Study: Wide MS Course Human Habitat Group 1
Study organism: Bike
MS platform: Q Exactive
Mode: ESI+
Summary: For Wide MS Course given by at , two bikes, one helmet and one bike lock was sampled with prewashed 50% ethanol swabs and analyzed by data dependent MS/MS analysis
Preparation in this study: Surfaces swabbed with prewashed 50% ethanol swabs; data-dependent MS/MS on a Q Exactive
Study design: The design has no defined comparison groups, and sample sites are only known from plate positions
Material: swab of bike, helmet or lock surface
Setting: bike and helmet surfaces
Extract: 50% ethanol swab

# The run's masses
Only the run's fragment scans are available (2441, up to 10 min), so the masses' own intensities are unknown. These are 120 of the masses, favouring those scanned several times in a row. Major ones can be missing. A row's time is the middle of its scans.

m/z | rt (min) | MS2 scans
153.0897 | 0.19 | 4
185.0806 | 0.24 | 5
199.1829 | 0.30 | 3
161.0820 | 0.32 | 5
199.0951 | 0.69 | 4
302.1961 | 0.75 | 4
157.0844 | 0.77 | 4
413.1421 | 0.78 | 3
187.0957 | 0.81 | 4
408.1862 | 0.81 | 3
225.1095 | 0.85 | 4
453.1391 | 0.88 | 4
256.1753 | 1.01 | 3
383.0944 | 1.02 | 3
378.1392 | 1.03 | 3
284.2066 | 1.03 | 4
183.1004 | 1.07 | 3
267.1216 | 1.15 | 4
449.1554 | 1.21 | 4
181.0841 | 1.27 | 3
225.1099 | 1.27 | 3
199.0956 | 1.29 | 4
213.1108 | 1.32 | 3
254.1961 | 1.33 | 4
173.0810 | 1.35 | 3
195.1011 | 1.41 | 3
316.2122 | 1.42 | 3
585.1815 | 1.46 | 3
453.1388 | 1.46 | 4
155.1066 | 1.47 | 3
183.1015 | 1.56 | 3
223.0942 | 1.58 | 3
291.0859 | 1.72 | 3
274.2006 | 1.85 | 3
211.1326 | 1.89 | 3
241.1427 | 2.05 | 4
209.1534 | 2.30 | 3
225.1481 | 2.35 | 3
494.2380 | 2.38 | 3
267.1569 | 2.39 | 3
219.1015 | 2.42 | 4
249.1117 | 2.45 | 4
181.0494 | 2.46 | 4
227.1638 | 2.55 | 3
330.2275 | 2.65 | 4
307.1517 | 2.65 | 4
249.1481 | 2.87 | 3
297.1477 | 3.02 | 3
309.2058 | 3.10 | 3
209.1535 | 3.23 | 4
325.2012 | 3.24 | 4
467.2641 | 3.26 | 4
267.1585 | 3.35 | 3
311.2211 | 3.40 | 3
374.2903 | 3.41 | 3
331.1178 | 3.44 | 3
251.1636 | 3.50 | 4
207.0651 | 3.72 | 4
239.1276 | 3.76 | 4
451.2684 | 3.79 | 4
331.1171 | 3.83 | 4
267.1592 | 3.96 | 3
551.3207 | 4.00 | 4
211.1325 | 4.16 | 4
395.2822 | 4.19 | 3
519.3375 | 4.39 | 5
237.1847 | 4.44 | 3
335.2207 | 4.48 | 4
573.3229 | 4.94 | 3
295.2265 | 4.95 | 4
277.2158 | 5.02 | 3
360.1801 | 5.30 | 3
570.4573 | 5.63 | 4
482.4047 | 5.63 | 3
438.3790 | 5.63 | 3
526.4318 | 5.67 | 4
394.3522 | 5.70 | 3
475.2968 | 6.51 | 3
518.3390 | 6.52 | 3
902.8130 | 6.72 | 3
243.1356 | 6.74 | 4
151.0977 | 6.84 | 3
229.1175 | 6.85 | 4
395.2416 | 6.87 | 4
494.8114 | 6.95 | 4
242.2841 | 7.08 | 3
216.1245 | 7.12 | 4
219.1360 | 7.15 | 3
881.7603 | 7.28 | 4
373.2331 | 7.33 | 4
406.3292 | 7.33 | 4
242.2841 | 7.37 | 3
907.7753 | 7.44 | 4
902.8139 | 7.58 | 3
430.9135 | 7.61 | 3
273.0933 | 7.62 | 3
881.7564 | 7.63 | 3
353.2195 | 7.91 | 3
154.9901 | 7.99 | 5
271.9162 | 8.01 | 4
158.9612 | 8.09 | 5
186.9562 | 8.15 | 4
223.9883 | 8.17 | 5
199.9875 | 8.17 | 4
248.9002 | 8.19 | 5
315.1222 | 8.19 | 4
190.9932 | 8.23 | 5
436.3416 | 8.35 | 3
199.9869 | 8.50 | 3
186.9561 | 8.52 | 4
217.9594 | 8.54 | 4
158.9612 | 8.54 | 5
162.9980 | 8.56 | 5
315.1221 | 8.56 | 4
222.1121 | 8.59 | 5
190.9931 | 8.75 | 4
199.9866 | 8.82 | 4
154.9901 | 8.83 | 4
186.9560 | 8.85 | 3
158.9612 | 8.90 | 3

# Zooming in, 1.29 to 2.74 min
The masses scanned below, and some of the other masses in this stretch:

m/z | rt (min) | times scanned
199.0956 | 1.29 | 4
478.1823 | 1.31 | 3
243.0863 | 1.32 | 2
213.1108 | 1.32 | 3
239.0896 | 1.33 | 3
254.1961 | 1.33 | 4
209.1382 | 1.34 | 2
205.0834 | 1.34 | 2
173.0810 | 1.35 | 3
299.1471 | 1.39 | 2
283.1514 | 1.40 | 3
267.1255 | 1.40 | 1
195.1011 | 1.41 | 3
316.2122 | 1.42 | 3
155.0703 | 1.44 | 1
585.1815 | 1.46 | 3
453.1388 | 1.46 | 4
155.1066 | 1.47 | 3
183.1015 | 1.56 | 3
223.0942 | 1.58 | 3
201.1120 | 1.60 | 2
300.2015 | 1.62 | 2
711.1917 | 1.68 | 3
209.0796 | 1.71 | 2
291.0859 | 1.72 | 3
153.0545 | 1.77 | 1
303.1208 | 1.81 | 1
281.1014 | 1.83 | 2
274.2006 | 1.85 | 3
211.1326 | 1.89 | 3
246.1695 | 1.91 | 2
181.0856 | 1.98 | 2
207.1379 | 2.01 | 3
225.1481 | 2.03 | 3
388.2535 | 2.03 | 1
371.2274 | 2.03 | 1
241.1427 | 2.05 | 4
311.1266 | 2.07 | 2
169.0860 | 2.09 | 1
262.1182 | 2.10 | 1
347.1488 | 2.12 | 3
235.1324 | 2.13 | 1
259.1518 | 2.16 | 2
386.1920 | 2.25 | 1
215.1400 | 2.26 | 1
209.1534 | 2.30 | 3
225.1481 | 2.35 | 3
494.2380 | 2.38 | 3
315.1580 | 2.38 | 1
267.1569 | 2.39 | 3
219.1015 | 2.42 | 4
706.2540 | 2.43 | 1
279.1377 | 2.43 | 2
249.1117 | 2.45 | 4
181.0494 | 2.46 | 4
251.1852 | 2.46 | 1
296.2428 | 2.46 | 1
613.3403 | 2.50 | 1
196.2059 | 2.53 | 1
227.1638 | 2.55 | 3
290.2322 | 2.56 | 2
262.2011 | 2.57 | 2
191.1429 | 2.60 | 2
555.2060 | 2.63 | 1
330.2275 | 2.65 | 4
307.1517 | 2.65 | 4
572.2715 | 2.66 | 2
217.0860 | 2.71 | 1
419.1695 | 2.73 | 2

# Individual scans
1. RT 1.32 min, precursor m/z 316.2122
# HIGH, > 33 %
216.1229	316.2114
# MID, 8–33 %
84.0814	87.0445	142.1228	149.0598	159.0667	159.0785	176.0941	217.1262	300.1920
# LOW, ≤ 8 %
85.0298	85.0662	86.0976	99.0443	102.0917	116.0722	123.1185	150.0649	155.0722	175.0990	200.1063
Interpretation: C16H30NO5+; most likely C16H29NO5 as [M+H]+. No structure assigned. A better scan would help confirm this. Estimated probability 0.78.
Structure candidates for C16H29NO5 [M+H]+, most likely first: COC(=O)CCC(=O)OCCN1C(C)(C)CC(O)CC1(C)C, p=0.31 | C=C(CC(=O)OC)OOCCN1C(C)(C)CC(O)CC1(C)C, p=0.21 | not listed, p=0.48
Assigned peaks: 316.2114 C16H30NO5+ (precursor) | 216.1229 C10H18NO4+ | 200.1063 C13H14NO+ | 149.0598 C9H9O2+ | 142.1228 C8H16NO+ | 102.0917 C5H12NO+ | 99.0443 C5H7O2+ | 87.0445 C4H7O2+ | 84.0814 C5H10N+

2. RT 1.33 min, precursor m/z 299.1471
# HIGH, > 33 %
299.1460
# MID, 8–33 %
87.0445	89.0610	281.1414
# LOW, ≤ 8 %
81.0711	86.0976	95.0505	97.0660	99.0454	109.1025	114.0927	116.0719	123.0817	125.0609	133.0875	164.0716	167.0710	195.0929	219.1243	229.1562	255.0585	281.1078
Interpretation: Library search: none. No formula scored well. Fragments with one fitting formula: 87.0445 C4H7O2+.

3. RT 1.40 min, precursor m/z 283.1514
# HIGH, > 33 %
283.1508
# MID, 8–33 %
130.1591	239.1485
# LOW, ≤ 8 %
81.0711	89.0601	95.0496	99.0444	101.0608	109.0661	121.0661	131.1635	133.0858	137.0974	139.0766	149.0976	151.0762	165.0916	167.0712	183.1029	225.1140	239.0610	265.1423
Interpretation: Tentative composition C13H24NaO5+. A better scan would help confirm this.

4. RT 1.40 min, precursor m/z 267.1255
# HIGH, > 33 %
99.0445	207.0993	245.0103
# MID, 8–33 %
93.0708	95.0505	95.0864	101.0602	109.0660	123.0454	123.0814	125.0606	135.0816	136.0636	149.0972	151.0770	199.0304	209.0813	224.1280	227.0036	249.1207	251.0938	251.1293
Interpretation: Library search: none. No formula scored well. Fragments with one fitting formula: 101.0602 C5H9O2+, 95.0864 C7H11+, 93.0708 C7H9+.

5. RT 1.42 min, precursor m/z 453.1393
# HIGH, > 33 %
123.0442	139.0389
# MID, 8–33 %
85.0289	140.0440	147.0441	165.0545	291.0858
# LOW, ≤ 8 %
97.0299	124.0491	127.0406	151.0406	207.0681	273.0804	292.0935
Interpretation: Tentatively Catechin 7-O-glucopyranoside, OCC1OC(Oc2cc(O)c3c(c2)OC(c2ccc(O)c(O)c2)C(O)C3)C(O)C(O)C1O or a related isomer (C21H24O11, [M+H]+). Estimated probability 0.50. Class: Flavonoids.
Assigned peaks: 291.0858 C15H15O6+ | 165.0545 C9H9O3+ | 147.0441 C9H7O2+ | 139.0389 C7H7O3+ | 123.0442 C7H7O2+ | 85.0289 C4H5O2+

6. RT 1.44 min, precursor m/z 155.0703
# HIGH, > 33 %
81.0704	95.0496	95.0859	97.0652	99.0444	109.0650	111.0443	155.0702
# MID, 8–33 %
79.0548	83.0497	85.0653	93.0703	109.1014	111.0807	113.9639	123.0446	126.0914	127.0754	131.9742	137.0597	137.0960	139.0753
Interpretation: C8H11O3+; most likely C8H10O3 as [M+H]+. No structure assigned. Estimated probability 0.80.
Assigned peaks: 155.0702 C8H11O3+ (precursor) | 137.0597 C8H9O2+ (loss of H2O) | 127.0754 C7H11O2+ (loss of CO) | 123.0446 C7H7O2+ (loss of CH4O) | 111.0807 C7H11O+ (loss of CO2) | 111.0443 C6H7O2+ (loss of C2H4O) | 109.0650 C7H9O+ (loss of CH2O2) | 99.0444 C5H7O2+ (loss of C3H4O) | 97.0652 C6H9O+ (loss of C2H2O2) | 95.0496 C6H7O+ (loss of C2H4O2) | 93.0703 C7H9+ (loss of CH2O3) | 85.0653 C5H9O+ (loss of C3H2O2) | 83.0497 C5H7O+ (loss of C3H4O2) | 81.0704 C6H9+ (loss of C2H2O3) | 79.0548 C6H7+ (loss of C2H4O3)

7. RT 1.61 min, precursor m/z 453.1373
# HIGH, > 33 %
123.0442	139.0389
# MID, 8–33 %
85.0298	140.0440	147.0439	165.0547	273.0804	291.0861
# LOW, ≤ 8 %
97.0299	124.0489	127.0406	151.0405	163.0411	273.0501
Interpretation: C21H25O11+; most likely C21H24O11 as [M+H]+. No structure assigned. Estimated probability 0.98.
Structure candidates for C21H24O11 [M+H]+, most likely first: Catechin 7-O-glucopyranoside, OCC1OC(Oc2cc(O)c3c(c2)OC(c2ccc(O)c(O)c2)C(O)C3)C(O)C(O)C1O, p=0.50 | Catechin-5-O-glucoside, OCC1OC(Oc2cc(O)cc3c2CC(O)C(c2ccc(O)c(O)c2)O3)C(O)C(O)C1O, p=0.17 | Catechin 4'-O-glucopyranoside, OCC1OC(Oc2ccc(C3Oc4cc(O)cc(O)c4CC3O)cc2O)C(O)C(O)C1O, p=0.07 | Catechin 3'-glucoside, OCC1OC(Oc2cc(C3Oc4cc(O)cc(O)c4CC3O)ccc2O)C(O)C(O)C1O, p=0.05 | not listed, p=0.21
Assigned peaks: 291.0861 C15H15O6+ | 165.0547 C9H9O3+ | 147.0439 C9H7O2+ | 139.0389 C7H7O3+ | 123.0442 C7H7O2+

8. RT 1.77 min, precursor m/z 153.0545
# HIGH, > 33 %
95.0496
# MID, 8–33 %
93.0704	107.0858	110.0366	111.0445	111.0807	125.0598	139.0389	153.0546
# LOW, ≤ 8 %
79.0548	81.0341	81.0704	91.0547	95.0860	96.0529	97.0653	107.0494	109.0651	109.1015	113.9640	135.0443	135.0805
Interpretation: Ion formula C8H9O3+; adduct and structure open. May be an in-source fragment. Estimated probability 1.00.
Assigned peaks: 153.0546 C8H9O3+ (precursor) | 139.0389 C7H7O3+ (loss of CH2) | 125.0598 C7H9O2+ (loss of CO) | 111.0445 C6H7O2+ (loss of C2H2O) | 109.0651 C7H9O+ (loss of CO2) | 107.0494 C7H7O+ (loss of CH2O2) | 97.0653 C6H9O+ (loss of C2O2) | 95.0496 C6H7O+ (loss of C2H2O2) | 81.0704 C6H9+ (loss of C2O3) | 79.0548 C6H7+ (loss of C2H2O3)

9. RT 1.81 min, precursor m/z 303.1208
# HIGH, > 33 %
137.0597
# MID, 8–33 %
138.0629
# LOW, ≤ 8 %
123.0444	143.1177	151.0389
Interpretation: C17H19O5+; most likely C17H18O5 as [M+H]+. No structure assigned. Estimated probability 0.97.
Assigned peaks: 151.0389 C8H7O3+ | 137.0597 C8H9O2+

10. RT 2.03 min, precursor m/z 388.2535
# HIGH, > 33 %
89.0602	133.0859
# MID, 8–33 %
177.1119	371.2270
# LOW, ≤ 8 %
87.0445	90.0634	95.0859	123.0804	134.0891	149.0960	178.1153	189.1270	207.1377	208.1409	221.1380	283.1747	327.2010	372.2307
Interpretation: [M+NH4]+ of C16H34O9, probably Octaethylene glycol, OCCOCCOCCOCCOCCOCCOCCOCCO. Estimated probability 0.89.
Structure candidates for C16H34O9 [M+NH4]+, most likely first: Octaethylene glycol, OCCOCCOCCOCCOCCOCCOCCOCCO, p=0.89 | not listed, p=0.11
Assigned peaks: 371.2270 C16H35O9+ (loss of NH3) | 207.1377 C13H19O2+ | 177.1119 C8H17O4+ | 95.0859 C7H11+ | 89.0602 C4H9O2+

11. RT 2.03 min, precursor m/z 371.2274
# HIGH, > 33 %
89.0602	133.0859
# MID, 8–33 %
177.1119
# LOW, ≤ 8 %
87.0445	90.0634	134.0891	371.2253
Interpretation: Comes out with scan 10, and together they fit one molecule, C16H34O9, as [M+NH4]+ there and [M+H]+ here. So this ion is probably C16H35O9+.
Assigned peaks: 371.2253 C16H35O9+ (precursor) | 177.1119 C8H17O4+ | 89.0602 C4H9O2+ | 87.0445 C4H7O2+

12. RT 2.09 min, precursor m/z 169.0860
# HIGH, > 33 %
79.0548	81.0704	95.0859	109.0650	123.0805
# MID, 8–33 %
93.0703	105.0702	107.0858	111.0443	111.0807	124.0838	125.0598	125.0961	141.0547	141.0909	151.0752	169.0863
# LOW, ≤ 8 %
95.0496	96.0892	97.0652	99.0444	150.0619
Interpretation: Level 3: related to the [M+H]+ ion of Terrein, CCCC1CC(=O)C(=O)C1=O, with +CH2 (+14.0157 Da). 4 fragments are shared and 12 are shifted. Formula C9H12O3, [M+H]+. The scaffold is a hypothesis.
Assigned peaks: 169.0863 C9H13O3+ (precursor) | 151.0752 C9H11O2+ (loss of H2O) | 141.0909 C8H13O2+ (loss of CO) | 125.0598 C7H9O2+ (loss of C2H4O) | 111.0807 C7H11O+ (loss of C2H2O2) | 111.0443 C6H7O2+ (loss of C3H6O) | 109.0650 C7H9O+ (loss of C2H4O2) | 107.0858 C8H11+ (loss of CH2O3) | 105.0702 C8H9+ (loss of CH2O2 + H2O) | 99.0444 C5H7O2+ (loss of C4H6O) | 97.0652 C6H9O+ (loss of C3H4O2) | 95.0859 C7H11+ (loss of C2H2O3) | 95.0496 C6H7O+ (loss of C3H6O2) | 93.0703 C7H9+ (loss of C2H4O3) | 81.0704 C6H9+ (loss of C3H4O3) | 79.0548 C6H7+ (loss of C3H6O3)

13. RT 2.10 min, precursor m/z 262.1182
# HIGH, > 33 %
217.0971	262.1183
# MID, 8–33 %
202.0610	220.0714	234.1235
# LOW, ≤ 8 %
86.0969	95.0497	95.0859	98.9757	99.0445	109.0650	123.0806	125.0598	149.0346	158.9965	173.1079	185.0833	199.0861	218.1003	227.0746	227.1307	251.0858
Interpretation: C13H15N3O3, [M+H]+: Imazapyr or an isomer (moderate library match). CC(C)C1(C)N=C(c2ncccc2C(=O)O)NC1=O.
Assigned peaks: 262.1183 C13H16N3O3+ (precursor) | 234.1235 C12H16N3O2+ (loss of CO) | 220.0714 C10H10N3O3+ (loss of C3H6) | 217.0971 C12H13N2O2+ (loss of CH3NO) | 202.0610 C10H8N3O2+ (loss of C3H8O) | 199.0861 C12H11N2O+ (loss of CH5NO2) | 173.1079 C11H13N2+ (loss of C2H3NO3) | 149.0346 C7H5N2O2+

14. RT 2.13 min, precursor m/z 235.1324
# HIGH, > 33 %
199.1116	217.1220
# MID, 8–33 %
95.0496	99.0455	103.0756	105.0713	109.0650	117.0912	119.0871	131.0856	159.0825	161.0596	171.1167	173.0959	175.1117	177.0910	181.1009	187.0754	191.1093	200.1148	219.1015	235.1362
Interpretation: Ion formula C14H19O3+; adduct and structure open. Estimated probability 1.00.
Assigned peaks: 219.1015 C13H15O3+ (loss of CH4) | 217.1220 C14H17O2+ (loss of H2O) | 199.1116 C14H15O+ (loss of 2 H2O) | 187.0754 C12H11O2+ | 181.1009 C14H13+ (loss of 3 H2O) | 177.0910 C11H13O2+ (loss of C3H6O) | 175.1117 C12H15O+ (loss of C2H4O2) | 173.0959 C12H13O+ (loss of C2H6O2) | 171.1167 C13H15+ (loss of CH2O2 + H2O) | 161.0596 C10H9O2+ (loss of C4H10O) | 131.0856 C10H11+ | 117.0912 C6H13O2+ | 109.0650 C7H9O+ | 103.0756 C5H11O2+ | 95.0496 C6H7O+

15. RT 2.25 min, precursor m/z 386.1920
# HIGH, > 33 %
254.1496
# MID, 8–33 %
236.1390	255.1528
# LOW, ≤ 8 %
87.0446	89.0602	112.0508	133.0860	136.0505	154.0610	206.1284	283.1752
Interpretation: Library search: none. Tentative formulas, best first: C17H28N3O7+ 0.39. Neutral losses: C5H8O4 to 254.1496. Fragments with one fitting formula: 89.0602 C4H9O2+, 87.0446 C4H7O2+.

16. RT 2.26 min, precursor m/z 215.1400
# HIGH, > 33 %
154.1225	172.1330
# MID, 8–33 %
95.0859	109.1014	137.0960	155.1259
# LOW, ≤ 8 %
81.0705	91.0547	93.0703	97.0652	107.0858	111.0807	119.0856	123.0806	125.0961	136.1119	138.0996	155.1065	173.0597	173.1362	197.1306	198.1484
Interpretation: C10H19N2O3+; most likely C10H18N2O3 as [M+H]+. No structure assigned. Estimated probability 0.95.
Structure candidates for C10H18N2O3 [M+H]+, most likely first: Dethiobiotin, CC1NC(=O)NC1CCCCCC(=O)O, p=0.39 | 2-[1-[(carbamoylamino)methyl]cyclohexyl]acetic acid, NC(=O)NCC1(CC(=O)O)CCCCC1, p=0.04 | not listed, p=0.57
Assigned peaks: 172.1330 C9H18NO2+ (loss of HNCO) | 155.1065 C9H15O2+ (loss of CH4N2O) | 154.1225 C9H16NO+ (loss of CH3NO2) | 137.0960 C9H13O+ (loss of CH6N2O2) | 119.0856 C9H11+ | 109.1014 C8H13+ | 95.0859 C7H11+ | 93.0703 C7H9+

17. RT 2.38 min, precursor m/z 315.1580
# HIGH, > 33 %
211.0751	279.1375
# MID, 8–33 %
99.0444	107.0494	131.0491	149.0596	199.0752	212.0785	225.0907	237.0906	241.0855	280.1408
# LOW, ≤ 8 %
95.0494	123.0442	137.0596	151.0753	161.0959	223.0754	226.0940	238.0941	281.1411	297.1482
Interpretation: Ion formula C19H23O4+; adduct and structure open. Estimated probability 1.00.
Assigned peaks: 297.1482 C19H21O3+ (loss of H2O) | 279.1375 C19H19O2+ (loss of 2 H2O) | 241.0855 C15H13O3+ (loss of C4H10O) | 237.0906 C16H13O2+ | 225.0907 C15H13O2+ (loss of C4H10O2) | 211.0751 C14H11O2+ | 199.0752 C13H11O2+ | 161.0959 C11H13O+ | 151.0753 C9H11O2+ | 149.0596 C9H9O2+ | 137.0596 C8H9O2+ | 131.0491 C9H7O+ | 123.0442 C7H7O2+ | 107.0494 C7H7O+ | 99.0444 C5H7O2+ | 95.0494 C6H7O+

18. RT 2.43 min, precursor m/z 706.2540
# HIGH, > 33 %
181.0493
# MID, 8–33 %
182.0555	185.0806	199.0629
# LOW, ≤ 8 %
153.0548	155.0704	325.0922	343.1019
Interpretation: C30H44NO18+; most likely C30H40O18 as [M+NH4]+. No structure assigned. Estimated probability 1.00. Class: Tannins.
Assigned peaks: 343.1019 C15H19O9+ | 325.0922 C15H17O8+ | 185.0806 C9H13O4+ | 181.0493 C9H9O4+ | 155.0704 C8H11O3+ | 153.0548 C8H9O3+

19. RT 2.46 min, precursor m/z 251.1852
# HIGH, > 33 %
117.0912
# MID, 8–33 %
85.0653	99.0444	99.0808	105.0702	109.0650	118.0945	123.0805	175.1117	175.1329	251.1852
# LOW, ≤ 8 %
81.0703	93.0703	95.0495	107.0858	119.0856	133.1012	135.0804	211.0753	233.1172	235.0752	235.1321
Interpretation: C12H27O5+; most likely C12H26O5 as [M+H]+. No structure assigned. Estimated probability 0.99. Class: Organooxygen compounds.
Assigned peaks: 251.1852 C12H27O5+ (precursor) | 175.1329 C9H19O3+ (loss of C3H8O2) | 119.0856 C9H11+ | 117.0912 C6H13O2+ | 109.0650 C7H9O+ | 107.0858 C8H11+ | 105.0702 C8H9+ | 99.0808 C6H11O+ | 99.0444 C5H7O2+ | 95.0495 C6H7O+ | 93.0703 C7H9+ | 85.0653 C5H9O+ | 81.0703 C6H9+

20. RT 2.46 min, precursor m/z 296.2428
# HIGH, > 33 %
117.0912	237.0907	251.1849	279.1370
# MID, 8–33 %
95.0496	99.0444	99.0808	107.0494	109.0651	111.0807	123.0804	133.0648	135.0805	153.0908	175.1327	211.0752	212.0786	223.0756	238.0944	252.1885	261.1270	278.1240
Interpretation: C14H34NO5+; most likely C14H30O5 as [M+NH4]+. No structure assigned. Estimated probability 0.95. Class: Organooxygen compounds.
Structure candidates for C14H30O5 [M+NH4]+, most likely first: CCOCC(C)OCC(C)OCC(C)OCC(C)O, p=0.12 | CCOCCCOCCCOCCCOCCCO (in silico), p=0.03 | not listed, p=0.85
Assigned peaks: 251.1849 C12H27O5+ (loss of C2H7N) | 153.0908 C9H13O2+ | 117.0912 C6H13O2+ | 111.0807 C7H11O+ | 109.0651 C7H9O+ | 107.0494 C7H7O+ | 99.0808 C6H11O+ | 99.0444 C5H7O2+ | 95.0496 C6H7O+

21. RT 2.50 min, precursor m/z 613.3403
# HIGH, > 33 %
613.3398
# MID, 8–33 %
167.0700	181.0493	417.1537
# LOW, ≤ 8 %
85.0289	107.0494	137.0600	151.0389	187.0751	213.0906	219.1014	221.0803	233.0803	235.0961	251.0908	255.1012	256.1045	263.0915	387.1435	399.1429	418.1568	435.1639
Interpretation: C26H54O14, seen as [M+Na]+; assigned to HO-PEG13-OH, OCCOCCOCCOCCOCCOCCOCCOCCOCCOCCOCCOCCOCCO. Estimated probability 0.91. Class: Organooxygen compounds. This ion alone may not settle the call.
Assigned peaks: 613.3398 C26H54NaO14+ (precursor) | 263.0915 C14H15O5+ | 255.1012 C16H15O3+ | 251.0908 C13H15O5+ | 235.0961 C13H15O4+ | 233.0803 C13H13O4+ | 221.0803 C12H13O4+ | 219.1014 C13H15O3+ | 213.0906 C14H13O2+ | 187.0751 C12H11O2+ | 181.0493 C9H9O4+ | 167.0700 C9H11O3+ | 151.0389 C8H7O3+ | 137.0600 C8H9O2+ | 107.0494 C7H7O+ | 85.0289 C4H5O2+

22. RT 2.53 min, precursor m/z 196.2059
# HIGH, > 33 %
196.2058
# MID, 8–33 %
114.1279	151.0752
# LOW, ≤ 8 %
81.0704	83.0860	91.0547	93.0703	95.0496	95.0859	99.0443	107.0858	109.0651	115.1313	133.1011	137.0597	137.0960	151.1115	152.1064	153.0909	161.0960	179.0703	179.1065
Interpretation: [M+H]+ of C13H25N, probably N,N-Dicyclohexylmethylamine, CN(C1CCCCC1)C1CCCCC1. Estimated probability 0.76.
Structure candidates for C13H25N [M+H]+, most likely first: N,N-Dicyclohexylmethylamine, CN(C1CCCCC1)C1CCCCC1, p=0.76 | N-hept-6-enylcyclohexanamine, C=CCCCCCNC1CCCCC1, p=0.06 | not listed, p=0.18
Assigned peaks: 196.2058 C13H26N+ (precursor) | 114.1279 C7H16N+ (loss of C6H10) | 107.0858 C8H11+ | 95.0859 C7H11+ | 93.0703 C7H9+ | 83.0860 C6H11+ | 81.0704 C6H9+

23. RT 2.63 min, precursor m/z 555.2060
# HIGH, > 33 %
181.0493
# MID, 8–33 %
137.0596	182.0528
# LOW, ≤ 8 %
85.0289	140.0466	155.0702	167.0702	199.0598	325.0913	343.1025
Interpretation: C26H35O13+; most likely C26H34O13 as [M+H]+. No structure assigned. Estimated probability 0.99.
Structure candidates for C26H34O13 [M+H]+, most likely first: COc1cc(C(=O)OCC2OC(Oc3c(OC)cc(CCCO)cc3OC)C(O)C(O)C2O)cc(OC)c1O (in silico), p=0.12 | not listed, p=0.88
Assigned peaks: 325.0913 C15H17O8+ | 199.0598 C9H11O5+ | 181.0493 C9H9O4+ | 137.0596 C8H9O2+

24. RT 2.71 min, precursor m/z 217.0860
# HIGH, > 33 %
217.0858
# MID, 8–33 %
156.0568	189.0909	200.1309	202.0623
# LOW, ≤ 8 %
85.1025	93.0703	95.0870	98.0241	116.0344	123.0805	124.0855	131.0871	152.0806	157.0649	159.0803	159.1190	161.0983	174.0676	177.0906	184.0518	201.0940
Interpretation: Ion formula C13H13O3+; adduct and structure open. Estimated probability 1.00.
Assigned peaks: 217.0858 C13H13O3+ (precursor) | 202.0623 C12H10O3+• | 189.0909 C12H13O2+ (loss of CO) | 184.0518 C12H8O2+• | 174.0676 C11H10O2+• | 159.0803 C11H11O+ (loss of C2H2O2) | 157.0649 C11H9O+ (loss of C2H4O2) | 156.0568 C11H8O+• | 93.0703 C7H9+

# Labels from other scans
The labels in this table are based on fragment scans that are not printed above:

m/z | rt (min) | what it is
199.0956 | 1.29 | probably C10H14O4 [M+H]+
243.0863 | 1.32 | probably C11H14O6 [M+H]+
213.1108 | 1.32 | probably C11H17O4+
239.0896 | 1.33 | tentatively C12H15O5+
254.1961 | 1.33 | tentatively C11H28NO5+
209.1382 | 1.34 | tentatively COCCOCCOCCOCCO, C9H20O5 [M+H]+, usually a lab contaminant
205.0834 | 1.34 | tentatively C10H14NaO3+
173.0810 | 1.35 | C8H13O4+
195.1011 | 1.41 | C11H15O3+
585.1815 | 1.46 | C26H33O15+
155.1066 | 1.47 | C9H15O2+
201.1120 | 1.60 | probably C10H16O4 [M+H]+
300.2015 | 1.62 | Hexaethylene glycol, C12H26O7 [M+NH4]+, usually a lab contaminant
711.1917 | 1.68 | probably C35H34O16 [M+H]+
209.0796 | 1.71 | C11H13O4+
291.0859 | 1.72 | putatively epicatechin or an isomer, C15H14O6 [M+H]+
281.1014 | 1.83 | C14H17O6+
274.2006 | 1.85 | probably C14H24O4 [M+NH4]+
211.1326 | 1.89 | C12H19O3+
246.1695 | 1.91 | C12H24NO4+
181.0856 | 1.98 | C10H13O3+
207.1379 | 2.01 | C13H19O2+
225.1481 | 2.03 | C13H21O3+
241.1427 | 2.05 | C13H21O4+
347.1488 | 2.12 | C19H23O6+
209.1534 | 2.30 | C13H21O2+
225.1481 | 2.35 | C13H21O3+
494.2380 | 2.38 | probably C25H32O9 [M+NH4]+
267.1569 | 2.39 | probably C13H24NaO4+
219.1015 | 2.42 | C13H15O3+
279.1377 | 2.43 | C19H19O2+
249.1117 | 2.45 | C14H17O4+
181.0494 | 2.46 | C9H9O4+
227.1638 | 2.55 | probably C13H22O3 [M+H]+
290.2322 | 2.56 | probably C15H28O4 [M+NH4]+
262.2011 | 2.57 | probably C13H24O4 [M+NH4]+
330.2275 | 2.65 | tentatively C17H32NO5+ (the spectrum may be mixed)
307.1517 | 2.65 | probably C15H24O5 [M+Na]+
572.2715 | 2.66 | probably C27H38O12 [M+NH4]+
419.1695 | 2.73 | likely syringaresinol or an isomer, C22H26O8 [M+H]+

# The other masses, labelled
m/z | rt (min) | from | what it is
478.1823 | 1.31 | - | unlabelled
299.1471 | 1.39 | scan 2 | unlabelled
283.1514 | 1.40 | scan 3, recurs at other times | tentatively C13H24NaO5+ (perhaps background, or a peak's tail)
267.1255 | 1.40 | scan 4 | unlabelled
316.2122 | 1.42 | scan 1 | probably C16H29NO5 [M+H]+
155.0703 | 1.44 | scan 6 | probably C8H10O3 [M+H]+
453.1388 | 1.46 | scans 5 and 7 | tentatively Catechin 7-O-glucopyranoside or an isomer, C21H24O11 [M+H]+
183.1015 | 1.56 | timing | probably [M+H-H2O]+ of the molecule that gives 201.1120 (C10H16O4)
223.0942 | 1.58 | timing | probably [M+Na]+ of the molecule that gives 201.1120 (C10H16O4)
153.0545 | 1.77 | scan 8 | C8H9O3+
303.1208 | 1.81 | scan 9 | probably C17H18O5 [M+H]+
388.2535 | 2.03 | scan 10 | likely Octaethylene glycol, C16H34O9 [M+NH4]+, usually a lab contaminant
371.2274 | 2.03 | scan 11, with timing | probably [M+H]+ of the molecule that gives 388.2535 (likely Octaethylene glycol), usually a lab contaminant
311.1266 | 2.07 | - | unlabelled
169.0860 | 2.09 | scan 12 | probably C9H12O3 [M+H]+
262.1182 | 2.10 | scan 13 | tentatively Imazapyr or an isomer, C13H15N3O3 [M+H]+
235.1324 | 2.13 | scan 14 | C14H19O3+
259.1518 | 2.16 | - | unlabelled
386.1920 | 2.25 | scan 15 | unlabelled
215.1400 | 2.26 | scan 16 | probably C10H18N2O3 [M+H]+
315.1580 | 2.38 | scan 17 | C19H23O4+
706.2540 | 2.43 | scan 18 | probably C30H40O18 [M+NH4]+
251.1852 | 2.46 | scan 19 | probably C12H26O5 [M+H]+
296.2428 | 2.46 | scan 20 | probably C14H30O5 [M+NH4]+
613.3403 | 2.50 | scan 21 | likely HO-PEG13-OH, C26H54O14 [M+Na]+, usually a lab contaminant
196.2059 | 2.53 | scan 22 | likely N,N-Dicyclohexylmethylamine, C13H25N [M+H]+, usually a lab contaminant
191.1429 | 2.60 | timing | probably [M+H-2H2O]+ of the molecule that gives 227.1638 (C13H22O3)
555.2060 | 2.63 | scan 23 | probably C26H34O13 [M+H]+
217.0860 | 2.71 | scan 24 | C13H13O3+

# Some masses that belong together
- At 1.60 min, 3 masses probably come from one molecule, C10H16O4: 201.1120 [M+H]+, 223.0942 [M+Na]+ and 183.1015 [M+H-H2O]+.
- At 2.03 min, 2 masses probably come from one molecule, likely Octaethylene glycol (C16H34O9), usually a lab contaminant: 388.2535 [M+NH4]+ and 371.2274 [M+H]+.
- At 2.55 min, 2 masses probably come from one molecule, C13H22O3: 227.1638 [M+H]+ and 191.1429 [M+H-2H2O]+.